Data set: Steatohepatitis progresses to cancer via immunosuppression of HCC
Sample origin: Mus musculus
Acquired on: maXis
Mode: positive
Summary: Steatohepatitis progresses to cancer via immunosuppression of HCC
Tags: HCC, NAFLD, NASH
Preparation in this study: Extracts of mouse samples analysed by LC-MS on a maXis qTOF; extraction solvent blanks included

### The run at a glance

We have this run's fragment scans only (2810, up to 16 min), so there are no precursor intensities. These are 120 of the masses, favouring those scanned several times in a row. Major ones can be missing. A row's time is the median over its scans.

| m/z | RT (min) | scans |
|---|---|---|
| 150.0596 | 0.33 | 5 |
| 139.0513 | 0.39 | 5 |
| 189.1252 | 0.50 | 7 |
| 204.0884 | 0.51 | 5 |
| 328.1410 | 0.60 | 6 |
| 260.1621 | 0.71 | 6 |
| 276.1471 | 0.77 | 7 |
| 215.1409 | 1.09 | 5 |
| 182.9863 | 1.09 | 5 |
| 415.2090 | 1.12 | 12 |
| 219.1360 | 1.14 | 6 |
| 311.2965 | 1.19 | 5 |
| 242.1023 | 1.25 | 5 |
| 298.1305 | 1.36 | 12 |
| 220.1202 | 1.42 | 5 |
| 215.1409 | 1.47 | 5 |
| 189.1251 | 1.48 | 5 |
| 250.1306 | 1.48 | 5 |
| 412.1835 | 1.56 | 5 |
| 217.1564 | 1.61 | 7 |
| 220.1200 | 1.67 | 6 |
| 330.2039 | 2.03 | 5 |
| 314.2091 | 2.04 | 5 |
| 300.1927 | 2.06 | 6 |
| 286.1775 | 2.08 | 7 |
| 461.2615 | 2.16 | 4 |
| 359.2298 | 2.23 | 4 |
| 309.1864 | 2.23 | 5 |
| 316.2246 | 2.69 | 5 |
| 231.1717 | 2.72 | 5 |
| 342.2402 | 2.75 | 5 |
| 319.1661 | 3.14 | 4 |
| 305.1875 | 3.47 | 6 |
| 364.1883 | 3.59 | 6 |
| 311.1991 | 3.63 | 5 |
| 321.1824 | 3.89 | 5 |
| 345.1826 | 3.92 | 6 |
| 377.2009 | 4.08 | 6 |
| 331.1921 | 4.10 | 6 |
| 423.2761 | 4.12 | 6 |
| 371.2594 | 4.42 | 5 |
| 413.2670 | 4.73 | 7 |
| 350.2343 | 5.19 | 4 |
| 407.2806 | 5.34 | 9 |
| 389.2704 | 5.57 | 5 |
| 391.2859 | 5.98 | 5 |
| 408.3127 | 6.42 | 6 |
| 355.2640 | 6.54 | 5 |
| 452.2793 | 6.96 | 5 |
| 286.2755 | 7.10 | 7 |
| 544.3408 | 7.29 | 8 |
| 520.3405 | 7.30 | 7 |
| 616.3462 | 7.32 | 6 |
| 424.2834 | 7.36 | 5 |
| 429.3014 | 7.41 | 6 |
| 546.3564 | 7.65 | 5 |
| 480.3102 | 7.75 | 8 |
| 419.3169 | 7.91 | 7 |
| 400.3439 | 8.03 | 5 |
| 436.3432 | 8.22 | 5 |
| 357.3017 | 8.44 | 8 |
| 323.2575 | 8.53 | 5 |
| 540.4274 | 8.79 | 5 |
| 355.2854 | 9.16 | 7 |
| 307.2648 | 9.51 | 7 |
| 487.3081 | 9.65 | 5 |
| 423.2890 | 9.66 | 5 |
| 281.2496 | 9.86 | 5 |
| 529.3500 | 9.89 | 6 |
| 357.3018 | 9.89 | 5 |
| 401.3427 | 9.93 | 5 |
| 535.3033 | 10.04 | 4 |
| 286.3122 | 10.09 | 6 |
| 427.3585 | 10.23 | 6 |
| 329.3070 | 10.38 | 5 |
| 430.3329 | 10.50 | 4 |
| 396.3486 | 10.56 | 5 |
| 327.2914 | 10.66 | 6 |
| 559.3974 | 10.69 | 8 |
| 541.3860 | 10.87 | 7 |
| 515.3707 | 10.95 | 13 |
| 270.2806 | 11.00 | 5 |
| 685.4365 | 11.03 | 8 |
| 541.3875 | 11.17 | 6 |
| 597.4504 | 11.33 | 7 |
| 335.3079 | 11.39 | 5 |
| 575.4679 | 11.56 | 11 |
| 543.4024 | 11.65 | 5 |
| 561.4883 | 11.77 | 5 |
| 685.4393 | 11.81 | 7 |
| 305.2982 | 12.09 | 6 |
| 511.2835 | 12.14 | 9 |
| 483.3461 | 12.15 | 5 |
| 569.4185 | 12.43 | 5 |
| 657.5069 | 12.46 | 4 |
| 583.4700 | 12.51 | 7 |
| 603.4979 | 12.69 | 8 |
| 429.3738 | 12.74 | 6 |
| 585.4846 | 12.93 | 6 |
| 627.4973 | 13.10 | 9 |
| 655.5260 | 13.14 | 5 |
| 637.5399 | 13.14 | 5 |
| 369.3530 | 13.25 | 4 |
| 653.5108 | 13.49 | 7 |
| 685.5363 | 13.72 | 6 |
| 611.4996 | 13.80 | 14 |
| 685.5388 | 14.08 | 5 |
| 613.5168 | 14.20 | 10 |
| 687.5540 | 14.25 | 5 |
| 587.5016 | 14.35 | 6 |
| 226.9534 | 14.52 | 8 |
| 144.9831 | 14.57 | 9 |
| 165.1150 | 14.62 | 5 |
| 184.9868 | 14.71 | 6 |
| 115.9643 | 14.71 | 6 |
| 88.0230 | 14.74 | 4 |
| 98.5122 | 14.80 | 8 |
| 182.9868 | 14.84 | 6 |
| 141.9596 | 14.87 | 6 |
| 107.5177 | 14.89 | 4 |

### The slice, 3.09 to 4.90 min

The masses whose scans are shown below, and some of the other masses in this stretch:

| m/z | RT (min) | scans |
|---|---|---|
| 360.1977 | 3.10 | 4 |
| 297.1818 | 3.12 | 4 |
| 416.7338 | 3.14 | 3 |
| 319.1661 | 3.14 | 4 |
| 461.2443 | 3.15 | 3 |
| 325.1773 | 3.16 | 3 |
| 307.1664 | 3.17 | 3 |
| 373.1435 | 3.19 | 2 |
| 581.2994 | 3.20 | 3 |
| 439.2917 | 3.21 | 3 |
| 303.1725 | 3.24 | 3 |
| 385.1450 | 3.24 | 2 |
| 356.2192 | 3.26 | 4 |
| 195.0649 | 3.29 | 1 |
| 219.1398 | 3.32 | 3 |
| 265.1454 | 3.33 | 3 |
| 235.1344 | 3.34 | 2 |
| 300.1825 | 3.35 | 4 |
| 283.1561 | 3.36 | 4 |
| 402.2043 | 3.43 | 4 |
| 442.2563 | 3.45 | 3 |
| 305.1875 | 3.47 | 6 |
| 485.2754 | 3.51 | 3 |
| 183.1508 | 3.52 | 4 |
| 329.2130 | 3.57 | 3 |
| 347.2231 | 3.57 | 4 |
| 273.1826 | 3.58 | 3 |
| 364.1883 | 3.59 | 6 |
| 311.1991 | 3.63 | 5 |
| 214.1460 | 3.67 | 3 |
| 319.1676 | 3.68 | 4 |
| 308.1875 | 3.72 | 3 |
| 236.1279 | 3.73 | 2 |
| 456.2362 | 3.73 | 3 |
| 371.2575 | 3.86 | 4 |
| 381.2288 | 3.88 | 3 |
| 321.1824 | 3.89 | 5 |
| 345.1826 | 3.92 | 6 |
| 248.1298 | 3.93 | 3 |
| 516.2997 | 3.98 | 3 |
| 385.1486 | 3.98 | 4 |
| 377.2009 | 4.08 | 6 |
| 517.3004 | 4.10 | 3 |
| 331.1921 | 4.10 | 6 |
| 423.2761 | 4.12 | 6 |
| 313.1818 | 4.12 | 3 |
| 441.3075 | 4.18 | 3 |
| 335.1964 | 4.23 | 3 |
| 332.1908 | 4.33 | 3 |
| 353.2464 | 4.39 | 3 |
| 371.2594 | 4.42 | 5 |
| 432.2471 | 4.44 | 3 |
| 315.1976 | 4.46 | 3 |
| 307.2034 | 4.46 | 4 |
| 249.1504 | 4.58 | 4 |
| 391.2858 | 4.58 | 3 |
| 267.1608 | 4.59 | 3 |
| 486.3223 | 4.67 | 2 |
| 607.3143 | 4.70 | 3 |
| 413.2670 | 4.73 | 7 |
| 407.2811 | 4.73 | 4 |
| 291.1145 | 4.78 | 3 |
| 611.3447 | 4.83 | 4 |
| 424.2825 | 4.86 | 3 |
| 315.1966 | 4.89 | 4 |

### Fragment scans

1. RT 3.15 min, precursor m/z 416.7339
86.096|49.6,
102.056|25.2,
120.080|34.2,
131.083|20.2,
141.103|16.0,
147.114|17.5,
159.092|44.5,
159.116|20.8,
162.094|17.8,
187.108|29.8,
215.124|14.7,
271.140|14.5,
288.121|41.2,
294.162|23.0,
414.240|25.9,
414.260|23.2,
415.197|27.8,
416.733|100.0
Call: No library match. No confident formula. Small ions: 102.056 C4H8NO2+, 86.096 C5H12N+. Commonly read as 86.096 (leucine or isoleucine immonium), though other structures fit.

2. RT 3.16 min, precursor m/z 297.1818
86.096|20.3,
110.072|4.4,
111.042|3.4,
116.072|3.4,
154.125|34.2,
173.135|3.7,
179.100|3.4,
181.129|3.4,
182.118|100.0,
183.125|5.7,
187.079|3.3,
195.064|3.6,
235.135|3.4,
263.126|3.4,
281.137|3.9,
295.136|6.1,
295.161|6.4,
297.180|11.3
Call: Best ion formula, uncertain: C15H25N2O4+. Confidence 0.79.
Peak assignments: m/z 86.096 C5H12N+ | m/z 154.125 C9H16NO+ | m/z 182.118 C10H16NO2+ | m/z 297.180 C15H25N2O4+ (precursor)

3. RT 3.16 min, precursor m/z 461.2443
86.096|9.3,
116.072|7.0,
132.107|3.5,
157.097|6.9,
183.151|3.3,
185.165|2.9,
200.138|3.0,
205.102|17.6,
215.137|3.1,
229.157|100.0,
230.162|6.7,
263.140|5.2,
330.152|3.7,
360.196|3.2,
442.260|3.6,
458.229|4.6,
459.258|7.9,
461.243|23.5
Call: Likely formula C20H36N4O6S ([M+H]+, ion C20H37N4O6S+). Confidence 0.89. Likely class: Carboxylic acids and derivatives.
Possible structures for C20H36N4O6S [M+H]+ (probability): CCC(C)C(NC(=O)C1CCCN1C(=O)C(CCSC)NC(=O)C(N)C(C)O)C(=O)O (in silico), p=0.13 | CSCCC(NC(=O)C(N)C(C)O)C(=O)N1CCCC1C(=O)NC(CC(C)C)C(=O)O (in silico), p=0.06 | other, p=0.81
Peak assignments: m/z 86.096 C5H12N+ | m/z 116.072 C5H10NO2+ | m/z 157.097 C7H13N2O2+ | m/z 229.157 C11H21N2O3+ | m/z 263.140 C14H19N2O3+ | m/z 461.243 C20H37N4O6S+ (precursor)

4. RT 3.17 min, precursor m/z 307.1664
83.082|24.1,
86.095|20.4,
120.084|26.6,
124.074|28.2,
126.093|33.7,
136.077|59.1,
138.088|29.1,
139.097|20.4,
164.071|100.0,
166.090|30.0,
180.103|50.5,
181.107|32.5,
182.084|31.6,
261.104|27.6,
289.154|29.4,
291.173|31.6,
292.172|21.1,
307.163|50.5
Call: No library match. No confident formula. Mass differences fit H2O to 289.154. Small ions: 86.095 C5H12N+. Commonly read as 86.095 (leucine or isoleucine immonium), though other structures fit.

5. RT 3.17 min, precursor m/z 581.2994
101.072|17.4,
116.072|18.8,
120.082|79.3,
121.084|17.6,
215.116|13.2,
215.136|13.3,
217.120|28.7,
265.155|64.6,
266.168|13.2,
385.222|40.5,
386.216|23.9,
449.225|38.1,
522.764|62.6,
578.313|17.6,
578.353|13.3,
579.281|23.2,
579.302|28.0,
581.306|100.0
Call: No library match. No confident formula. Small ions: 116.072 C5H10NO2+, 101.072 C4H9N2O+.

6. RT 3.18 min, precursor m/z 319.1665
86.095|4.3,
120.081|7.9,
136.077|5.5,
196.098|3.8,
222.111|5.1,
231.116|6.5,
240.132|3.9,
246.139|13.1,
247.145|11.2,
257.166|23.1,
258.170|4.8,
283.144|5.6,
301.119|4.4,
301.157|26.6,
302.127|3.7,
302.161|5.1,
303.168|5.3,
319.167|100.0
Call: Best ion formula, uncertain: C17H23N2O4+. Confidence 0.71.
Peak assignments: m/z 86.095 C5H12N+ | m/z 120.081 C8H10N+ | m/z 136.077 C8H10NO+ | m/z 196.098 C10H14NO3+ | m/z 231.116 C13H15N2O2+ (loss of C4H8O2) | m/z 247.145 C14H19N2O2+ (loss of C3H4O2) | m/z 257.166 C16H21N2O+ (loss of CH2O3) | m/z 283.144 C17H19N2O2+ (loss of 2 H2O) | m/z 301.157 C17H21N2O3+ (loss of H2O) | m/z 319.167 C17H23N2O4+ (precursor)

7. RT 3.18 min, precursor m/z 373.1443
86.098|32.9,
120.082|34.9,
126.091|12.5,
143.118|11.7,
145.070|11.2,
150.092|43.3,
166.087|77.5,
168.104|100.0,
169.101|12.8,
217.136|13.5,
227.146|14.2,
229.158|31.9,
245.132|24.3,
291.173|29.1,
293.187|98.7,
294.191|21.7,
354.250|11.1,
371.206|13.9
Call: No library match. Ranked ion formulas (unconfirmed): C16H25N2O6S+ 0.11. Mass differences fit SO3 to 293.187. Small ions: 86.098 C5H12N+. Commonly read as 86.098 (leucine or isoleucine immonium), though other structures fit.

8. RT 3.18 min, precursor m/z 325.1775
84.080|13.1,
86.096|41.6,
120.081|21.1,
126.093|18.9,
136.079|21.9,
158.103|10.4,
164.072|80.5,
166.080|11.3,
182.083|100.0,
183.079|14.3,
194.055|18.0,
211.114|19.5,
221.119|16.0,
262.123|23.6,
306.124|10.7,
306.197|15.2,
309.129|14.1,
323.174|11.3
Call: Best ion formula, uncertain: C16H25N2O5+. This scan alone may not settle the call. Confidence 0.60.
Peak assignments: m/z 84.080 C5H10N+ | m/z 86.096 C5H12N+ | m/z 120.081 C8H10N+ | m/z 126.093 C7H12NO+ | m/z 164.072 C9H10NO2+ | m/z 182.083 C9H12NO3+ | m/z 211.114 C15H15O+ | m/z 221.119 C13H17O3+

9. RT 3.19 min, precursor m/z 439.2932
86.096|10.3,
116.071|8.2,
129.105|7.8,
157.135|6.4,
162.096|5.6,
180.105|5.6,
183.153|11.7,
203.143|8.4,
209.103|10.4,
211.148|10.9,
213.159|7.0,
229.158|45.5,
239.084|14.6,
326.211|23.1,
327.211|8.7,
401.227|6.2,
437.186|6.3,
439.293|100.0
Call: Likely formula C22H38N4O5 ([M+H]+, ion C22H39N4O5+). This scan alone may not settle the call. Confidence 0.92.
Peak assignments: m/z 86.096 C5H12N+ | m/z 116.071 C5H10NO2+ | m/z 129.105 C6H13N2O+ | m/z 157.135 C8H17N2O+ | m/z 203.143 C14H19O+ | m/z 209.103 C9H13N4O2+ | m/z 211.148 C16H19+ | m/z 213.159 C11H21N2O2+ | m/z 439.293 C22H39N4O5+ (precursor)

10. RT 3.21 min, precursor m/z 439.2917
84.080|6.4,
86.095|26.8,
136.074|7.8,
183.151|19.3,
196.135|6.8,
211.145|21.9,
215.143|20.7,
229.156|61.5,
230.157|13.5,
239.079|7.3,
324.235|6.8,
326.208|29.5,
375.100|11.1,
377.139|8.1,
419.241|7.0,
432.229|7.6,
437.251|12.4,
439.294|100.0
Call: Likely formula C22H38N4O5 ([M+H]+, ion C22H39N4O5+). Confidence 0.91. Likely class: Polypeptides. This scan alone may not settle the call.
Peak assignments: m/z 84.080 C5H10N+ | m/z 86.095 C5H12N+ | m/z 183.151 C10H19N2O+ | m/z 196.135 C11H18NO2+ | m/z 211.145 C11H19N2O2+ | m/z 229.156 C11H21N2O3+ | m/z 239.079 C9H11N4O4+ | m/z 326.208 C16H28N3O4+ | m/z 439.294 C22H39N4O5+ (precursor)

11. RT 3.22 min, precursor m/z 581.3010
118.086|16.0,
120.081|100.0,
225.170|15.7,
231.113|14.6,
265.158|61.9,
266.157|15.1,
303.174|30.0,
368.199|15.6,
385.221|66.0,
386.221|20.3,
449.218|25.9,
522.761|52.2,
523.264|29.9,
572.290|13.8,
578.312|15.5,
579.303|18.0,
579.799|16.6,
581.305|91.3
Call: Best ion formula, uncertain: C28H42N6NaO6+. This ion alone may not settle the call. Confidence 0.54.
Peak assignments: m/z 118.086 C5H12NO2+ | m/z 120.081 C8H10N+ | m/z 581.305 C28H42N6NaO6+ (precursor)

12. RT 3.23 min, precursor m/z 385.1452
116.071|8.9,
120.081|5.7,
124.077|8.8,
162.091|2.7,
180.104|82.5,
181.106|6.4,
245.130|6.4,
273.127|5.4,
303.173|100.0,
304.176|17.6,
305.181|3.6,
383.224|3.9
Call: Best ion formula, uncertain: C17H25N2O6S+. This scan alone may not settle the call. Confidence 0.68.
Peak assignments: m/z 116.071 C5H10NO2+ | m/z 120.081 C8H10N+ | m/z 124.077 C7H10NO+ | m/z 303.173 C17H23N2O3+ (loss of H2O3S)

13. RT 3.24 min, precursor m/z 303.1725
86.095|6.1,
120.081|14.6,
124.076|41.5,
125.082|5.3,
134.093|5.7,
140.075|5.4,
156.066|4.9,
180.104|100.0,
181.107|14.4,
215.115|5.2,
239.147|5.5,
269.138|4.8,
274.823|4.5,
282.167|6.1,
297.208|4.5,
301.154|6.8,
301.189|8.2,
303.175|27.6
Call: Likely formula C17H22N2O3 ([M+H]+, ion C17H23N2O3+). This scan alone may not settle the call. Confidence 0.76.
Peak assignments: m/z 86.095 C5H12N+ | m/z 120.081 C8H10N+ | m/z 124.076 C7H10NO+ | m/z 156.066 C7H10NO3+ | m/z 180.104 C10H14NO2+ | m/z 303.175 C17H23N2O3+ (precursor)

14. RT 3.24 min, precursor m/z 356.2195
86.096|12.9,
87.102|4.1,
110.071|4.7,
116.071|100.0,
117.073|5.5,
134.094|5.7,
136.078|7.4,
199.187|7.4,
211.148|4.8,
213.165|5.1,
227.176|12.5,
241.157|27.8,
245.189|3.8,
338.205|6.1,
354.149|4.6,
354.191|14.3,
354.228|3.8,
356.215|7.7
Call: Best ion formula, uncertain: C17H30N3O5+. This scan alone may not settle the call. Confidence 0.77.
Peak assignments: m/z 86.096 C5H12N+ | m/z 110.071 C5H8N3+ | m/z 116.071 C5H10NO2+ | m/z 134.094 C4H12N3O2+ | m/z 136.078 C8H10NO+ | m/z 211.148 C16H19+ | m/z 213.165 C16H21+ | m/z 227.176 C12H23N2O2+ | m/z 241.157 C12H21N2O3+ | m/z 338.205 C17H28N3O4+ (loss of H2O)

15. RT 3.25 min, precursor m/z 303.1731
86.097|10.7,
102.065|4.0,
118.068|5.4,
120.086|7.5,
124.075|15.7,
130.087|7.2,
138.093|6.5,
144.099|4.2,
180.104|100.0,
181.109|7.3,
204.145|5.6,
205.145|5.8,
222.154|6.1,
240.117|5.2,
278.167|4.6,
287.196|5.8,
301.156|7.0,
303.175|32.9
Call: Likely formula C17H22N2O3 ([M+H]+, ion C17H23N2O3+). This scan alone may not settle the call. Confidence 0.76.
Peak assignments: m/z 86.097 C5H12N+ | m/z 124.075 C7H10NO+ | m/z 130.087 C6H12NO2+ | m/z 138.093 C8H12NO+ | m/z 180.104 C10H14NO2+

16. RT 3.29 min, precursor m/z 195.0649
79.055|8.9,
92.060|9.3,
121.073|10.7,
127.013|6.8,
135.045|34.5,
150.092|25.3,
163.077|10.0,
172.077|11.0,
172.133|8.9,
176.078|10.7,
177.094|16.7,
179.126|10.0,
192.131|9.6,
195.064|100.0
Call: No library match. No confident formula. Mass differences fit C2H4O2 to 135.045. Small ions: 79.055 C6H7+.

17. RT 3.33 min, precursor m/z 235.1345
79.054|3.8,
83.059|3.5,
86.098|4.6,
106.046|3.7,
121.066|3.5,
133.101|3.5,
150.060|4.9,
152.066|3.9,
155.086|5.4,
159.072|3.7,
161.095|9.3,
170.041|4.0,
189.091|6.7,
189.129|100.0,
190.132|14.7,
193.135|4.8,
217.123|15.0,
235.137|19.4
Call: Likely formula C14H18O3 ([M+H]+, ion C14H19O3+). Confidence 0.80.
Peak assignments: m/z 155.086 C12H11+ | m/z 189.091 C12H13O2+ (loss of C2H6O) | m/z 189.129 C13H17O+ (loss of CH2O2) | m/z 217.123 C14H17O2+ (loss of H2O)

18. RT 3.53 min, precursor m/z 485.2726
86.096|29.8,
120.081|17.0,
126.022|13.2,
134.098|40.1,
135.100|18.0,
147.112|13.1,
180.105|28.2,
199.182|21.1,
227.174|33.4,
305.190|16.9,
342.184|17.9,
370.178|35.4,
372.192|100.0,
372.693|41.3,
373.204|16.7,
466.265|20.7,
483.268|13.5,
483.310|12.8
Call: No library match. No confident formula. Small ions: 147.112 C6H15N2O2+, 86.096 C5H12N+. Commonly read as 86.096 (leucine or isoleucine immonium), though other structures fit.

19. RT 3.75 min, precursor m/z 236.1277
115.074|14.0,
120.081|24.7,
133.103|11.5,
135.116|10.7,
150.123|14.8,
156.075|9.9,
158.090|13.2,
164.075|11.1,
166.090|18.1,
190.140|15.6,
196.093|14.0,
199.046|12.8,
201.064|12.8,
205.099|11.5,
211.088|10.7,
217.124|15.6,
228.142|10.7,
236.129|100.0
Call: Best ion formula, uncertain: C13H18NO3+. This scan alone may not settle the call.

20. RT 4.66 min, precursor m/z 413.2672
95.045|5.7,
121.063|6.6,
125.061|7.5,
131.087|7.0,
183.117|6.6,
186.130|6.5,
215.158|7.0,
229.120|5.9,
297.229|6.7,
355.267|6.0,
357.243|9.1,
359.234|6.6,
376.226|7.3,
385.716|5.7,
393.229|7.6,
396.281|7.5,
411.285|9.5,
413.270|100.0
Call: Best ion formula, uncertain: C24H38NaO4+. This scan alone may not settle the call.

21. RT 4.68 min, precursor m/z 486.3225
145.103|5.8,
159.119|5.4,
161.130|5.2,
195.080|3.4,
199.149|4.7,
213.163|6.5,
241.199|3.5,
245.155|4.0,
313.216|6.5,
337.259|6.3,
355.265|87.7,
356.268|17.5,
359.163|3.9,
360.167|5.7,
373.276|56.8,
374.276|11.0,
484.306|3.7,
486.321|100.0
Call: Best ion formula, uncertain: C29H44NO5+. Confidence 0.51.
Peak assignments: m/z 145.103 C11H13+ | m/z 159.119 C12H15+ | m/z 199.149 C15H19+ | m/z 213.163 C16H21+ | m/z 241.199 C18H25+ | m/z 245.155 C16H21O2+ | m/z 313.216 C21H29O2+ | m/z 355.265 C24H35O2+ | m/z 373.276 C24H37O3+ | m/z 486.321 C29H44NO5+ (precursor)

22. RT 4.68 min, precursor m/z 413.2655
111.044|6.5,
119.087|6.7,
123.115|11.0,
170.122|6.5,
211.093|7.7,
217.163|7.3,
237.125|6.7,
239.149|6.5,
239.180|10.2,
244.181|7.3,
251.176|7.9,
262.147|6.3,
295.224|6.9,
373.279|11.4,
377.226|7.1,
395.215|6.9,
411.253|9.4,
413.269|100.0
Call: Best ion formula, uncertain: C24H38NaO4+. This scan alone may not settle the call.

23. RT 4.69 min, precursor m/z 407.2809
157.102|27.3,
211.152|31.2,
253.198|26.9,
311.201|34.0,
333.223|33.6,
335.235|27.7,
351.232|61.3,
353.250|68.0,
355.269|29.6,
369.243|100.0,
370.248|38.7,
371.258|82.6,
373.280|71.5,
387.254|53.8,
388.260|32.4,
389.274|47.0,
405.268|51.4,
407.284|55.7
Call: The ion is C24H39O5+.

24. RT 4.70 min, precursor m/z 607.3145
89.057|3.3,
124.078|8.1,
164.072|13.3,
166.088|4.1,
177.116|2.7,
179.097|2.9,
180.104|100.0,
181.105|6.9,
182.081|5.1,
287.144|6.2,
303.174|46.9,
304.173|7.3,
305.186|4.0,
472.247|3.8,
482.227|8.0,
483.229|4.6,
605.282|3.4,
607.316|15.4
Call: Likely formula C33H42N4O7 ([M+H]+, ion C33H43N4O7+). Confidence 0.86. Likely class: Tetrapyrroles and derivatives.
Peak assignments: m/z 124.078 C7H10NO+ | m/z 164.072 C9H10NO2+ | m/z 166.088 C9H12NO2+ | m/z 180.104 C10H14NO2+ | m/z 182.081 C9H12NO3+ | m/z 287.144 C21H19O+ | m/z 482.227 C26H32N3O6+ | m/z 607.316 C33H43N4O7+ (precursor)

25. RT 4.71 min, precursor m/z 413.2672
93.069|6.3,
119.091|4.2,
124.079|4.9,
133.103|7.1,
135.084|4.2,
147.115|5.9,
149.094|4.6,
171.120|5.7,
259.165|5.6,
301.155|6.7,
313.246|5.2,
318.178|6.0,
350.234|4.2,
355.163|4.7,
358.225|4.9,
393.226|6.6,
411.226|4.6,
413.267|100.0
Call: Best ion formula, uncertain: C24H38NaO4+. This scan alone may not settle the call.

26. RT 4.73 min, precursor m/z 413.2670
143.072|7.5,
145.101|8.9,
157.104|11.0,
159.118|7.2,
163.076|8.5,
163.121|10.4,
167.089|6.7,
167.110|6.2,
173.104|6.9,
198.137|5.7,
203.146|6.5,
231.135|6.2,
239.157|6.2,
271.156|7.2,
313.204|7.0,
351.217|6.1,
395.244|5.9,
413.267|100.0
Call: Best ion formula, uncertain: C24H38NaO4+. This scan alone may not settle the call.

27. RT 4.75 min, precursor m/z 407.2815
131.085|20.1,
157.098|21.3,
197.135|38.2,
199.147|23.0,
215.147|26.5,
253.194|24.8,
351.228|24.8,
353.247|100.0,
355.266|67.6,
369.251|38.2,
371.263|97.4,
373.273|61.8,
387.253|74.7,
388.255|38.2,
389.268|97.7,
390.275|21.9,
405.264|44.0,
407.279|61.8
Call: The ion is C24H39O5+.

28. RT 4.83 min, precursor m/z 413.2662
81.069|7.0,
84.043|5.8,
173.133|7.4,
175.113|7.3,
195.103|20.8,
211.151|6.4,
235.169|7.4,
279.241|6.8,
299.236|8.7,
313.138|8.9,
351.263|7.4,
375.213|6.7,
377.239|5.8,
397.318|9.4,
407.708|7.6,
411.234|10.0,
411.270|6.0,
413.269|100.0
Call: Best ion formula, uncertain: C24H38NaO4+. This scan alone may not settle the call.

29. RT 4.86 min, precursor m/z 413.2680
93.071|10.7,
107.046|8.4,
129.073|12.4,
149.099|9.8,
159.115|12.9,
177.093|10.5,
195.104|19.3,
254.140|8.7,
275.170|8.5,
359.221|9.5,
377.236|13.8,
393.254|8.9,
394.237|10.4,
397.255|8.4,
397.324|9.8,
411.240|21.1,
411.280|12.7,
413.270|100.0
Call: Best ion formula, uncertain: C24H38NaO4+. This scan alone may not settle the call.

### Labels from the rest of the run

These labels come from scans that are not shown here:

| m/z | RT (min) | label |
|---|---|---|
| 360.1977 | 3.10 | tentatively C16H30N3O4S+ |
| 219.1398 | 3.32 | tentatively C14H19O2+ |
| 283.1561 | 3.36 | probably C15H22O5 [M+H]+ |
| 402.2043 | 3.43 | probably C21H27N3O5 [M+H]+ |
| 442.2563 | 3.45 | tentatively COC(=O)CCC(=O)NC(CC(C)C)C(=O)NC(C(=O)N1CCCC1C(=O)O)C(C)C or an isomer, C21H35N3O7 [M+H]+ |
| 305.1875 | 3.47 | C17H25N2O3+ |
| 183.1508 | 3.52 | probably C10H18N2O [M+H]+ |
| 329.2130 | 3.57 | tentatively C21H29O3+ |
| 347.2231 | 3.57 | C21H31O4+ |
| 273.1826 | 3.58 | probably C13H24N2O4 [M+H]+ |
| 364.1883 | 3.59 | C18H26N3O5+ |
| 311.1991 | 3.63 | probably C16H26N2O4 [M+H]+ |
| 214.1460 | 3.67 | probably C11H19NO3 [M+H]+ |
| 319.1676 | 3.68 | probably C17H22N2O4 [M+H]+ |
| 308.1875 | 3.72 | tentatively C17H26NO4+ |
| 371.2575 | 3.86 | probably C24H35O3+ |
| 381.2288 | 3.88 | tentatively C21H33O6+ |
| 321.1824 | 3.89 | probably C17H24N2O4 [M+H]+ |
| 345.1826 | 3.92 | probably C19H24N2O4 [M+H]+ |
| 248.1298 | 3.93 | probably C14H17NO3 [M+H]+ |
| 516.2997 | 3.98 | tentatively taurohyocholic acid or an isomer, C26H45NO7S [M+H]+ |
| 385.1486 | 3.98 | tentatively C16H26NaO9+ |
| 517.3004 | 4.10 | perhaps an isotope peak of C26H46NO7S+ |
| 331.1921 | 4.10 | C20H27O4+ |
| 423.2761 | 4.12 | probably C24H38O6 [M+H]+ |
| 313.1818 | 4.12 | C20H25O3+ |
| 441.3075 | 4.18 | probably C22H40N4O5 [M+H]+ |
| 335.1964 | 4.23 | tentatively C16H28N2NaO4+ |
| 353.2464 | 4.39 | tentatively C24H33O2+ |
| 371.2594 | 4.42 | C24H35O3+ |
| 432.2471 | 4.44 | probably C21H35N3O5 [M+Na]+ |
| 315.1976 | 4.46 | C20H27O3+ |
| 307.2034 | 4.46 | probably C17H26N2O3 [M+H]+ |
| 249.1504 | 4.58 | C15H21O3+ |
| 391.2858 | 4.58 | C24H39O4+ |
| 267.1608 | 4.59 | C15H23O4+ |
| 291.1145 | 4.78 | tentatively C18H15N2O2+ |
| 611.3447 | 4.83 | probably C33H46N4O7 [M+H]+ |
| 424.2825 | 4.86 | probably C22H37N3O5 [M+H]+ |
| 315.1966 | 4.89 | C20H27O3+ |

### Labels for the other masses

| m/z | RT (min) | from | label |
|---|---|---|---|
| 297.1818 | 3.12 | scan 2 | tentatively C15H25N2O4+ |
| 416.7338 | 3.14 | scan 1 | unknown |
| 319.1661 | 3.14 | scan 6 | tentatively C17H23N2O4+ |
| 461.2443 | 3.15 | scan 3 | probably C20H36N4O6S [M+H]+ |
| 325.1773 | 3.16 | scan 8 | tentatively C16H25N2O5+ |
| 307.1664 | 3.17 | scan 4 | unknown |
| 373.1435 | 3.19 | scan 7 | unknown |
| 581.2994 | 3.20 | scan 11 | tentatively C28H42N6NaO6+ |
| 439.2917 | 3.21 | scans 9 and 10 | probably C22H38N4O5 [M+H]+ |
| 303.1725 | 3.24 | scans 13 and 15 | probably C17H22N2O3 [M+H]+ |
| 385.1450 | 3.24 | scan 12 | tentatively C17H25N2O6S+ |
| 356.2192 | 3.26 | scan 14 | tentatively C17H30N3O5+ |
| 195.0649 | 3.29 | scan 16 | unknown |
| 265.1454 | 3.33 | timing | probably [M+H-H2O]+ of the molecule that gives 283.1561 (C15H22O5) |
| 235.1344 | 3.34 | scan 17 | probably C14H18O3 [M+H]+ |
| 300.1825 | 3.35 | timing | probably [M+NH4]+ of the molecule that gives 283.1561 (C15H22O5) |
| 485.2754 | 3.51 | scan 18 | unknown |
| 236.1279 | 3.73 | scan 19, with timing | tentatively C13H18NO3+, though it may just be [M+Na]+ of the molecule that gives 214.1460 (C11H19NO3) |
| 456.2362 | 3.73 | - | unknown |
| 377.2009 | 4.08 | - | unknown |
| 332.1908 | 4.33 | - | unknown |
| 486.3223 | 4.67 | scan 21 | tentatively C29H44NO5+ |
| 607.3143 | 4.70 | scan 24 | probably C33H42N4O7 [M+H]+ |
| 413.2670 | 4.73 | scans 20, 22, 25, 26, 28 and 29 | tentatively C24H38NaO4+ |
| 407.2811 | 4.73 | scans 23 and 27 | probably C24H39O5+ |

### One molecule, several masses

- At 3.36 min, 3 masses probably come from one molecule, C15H22O5: 283.1561 [M+H]+, 300.1825 [M+NH4]+ and 265.1454 [M+H-H2O]+.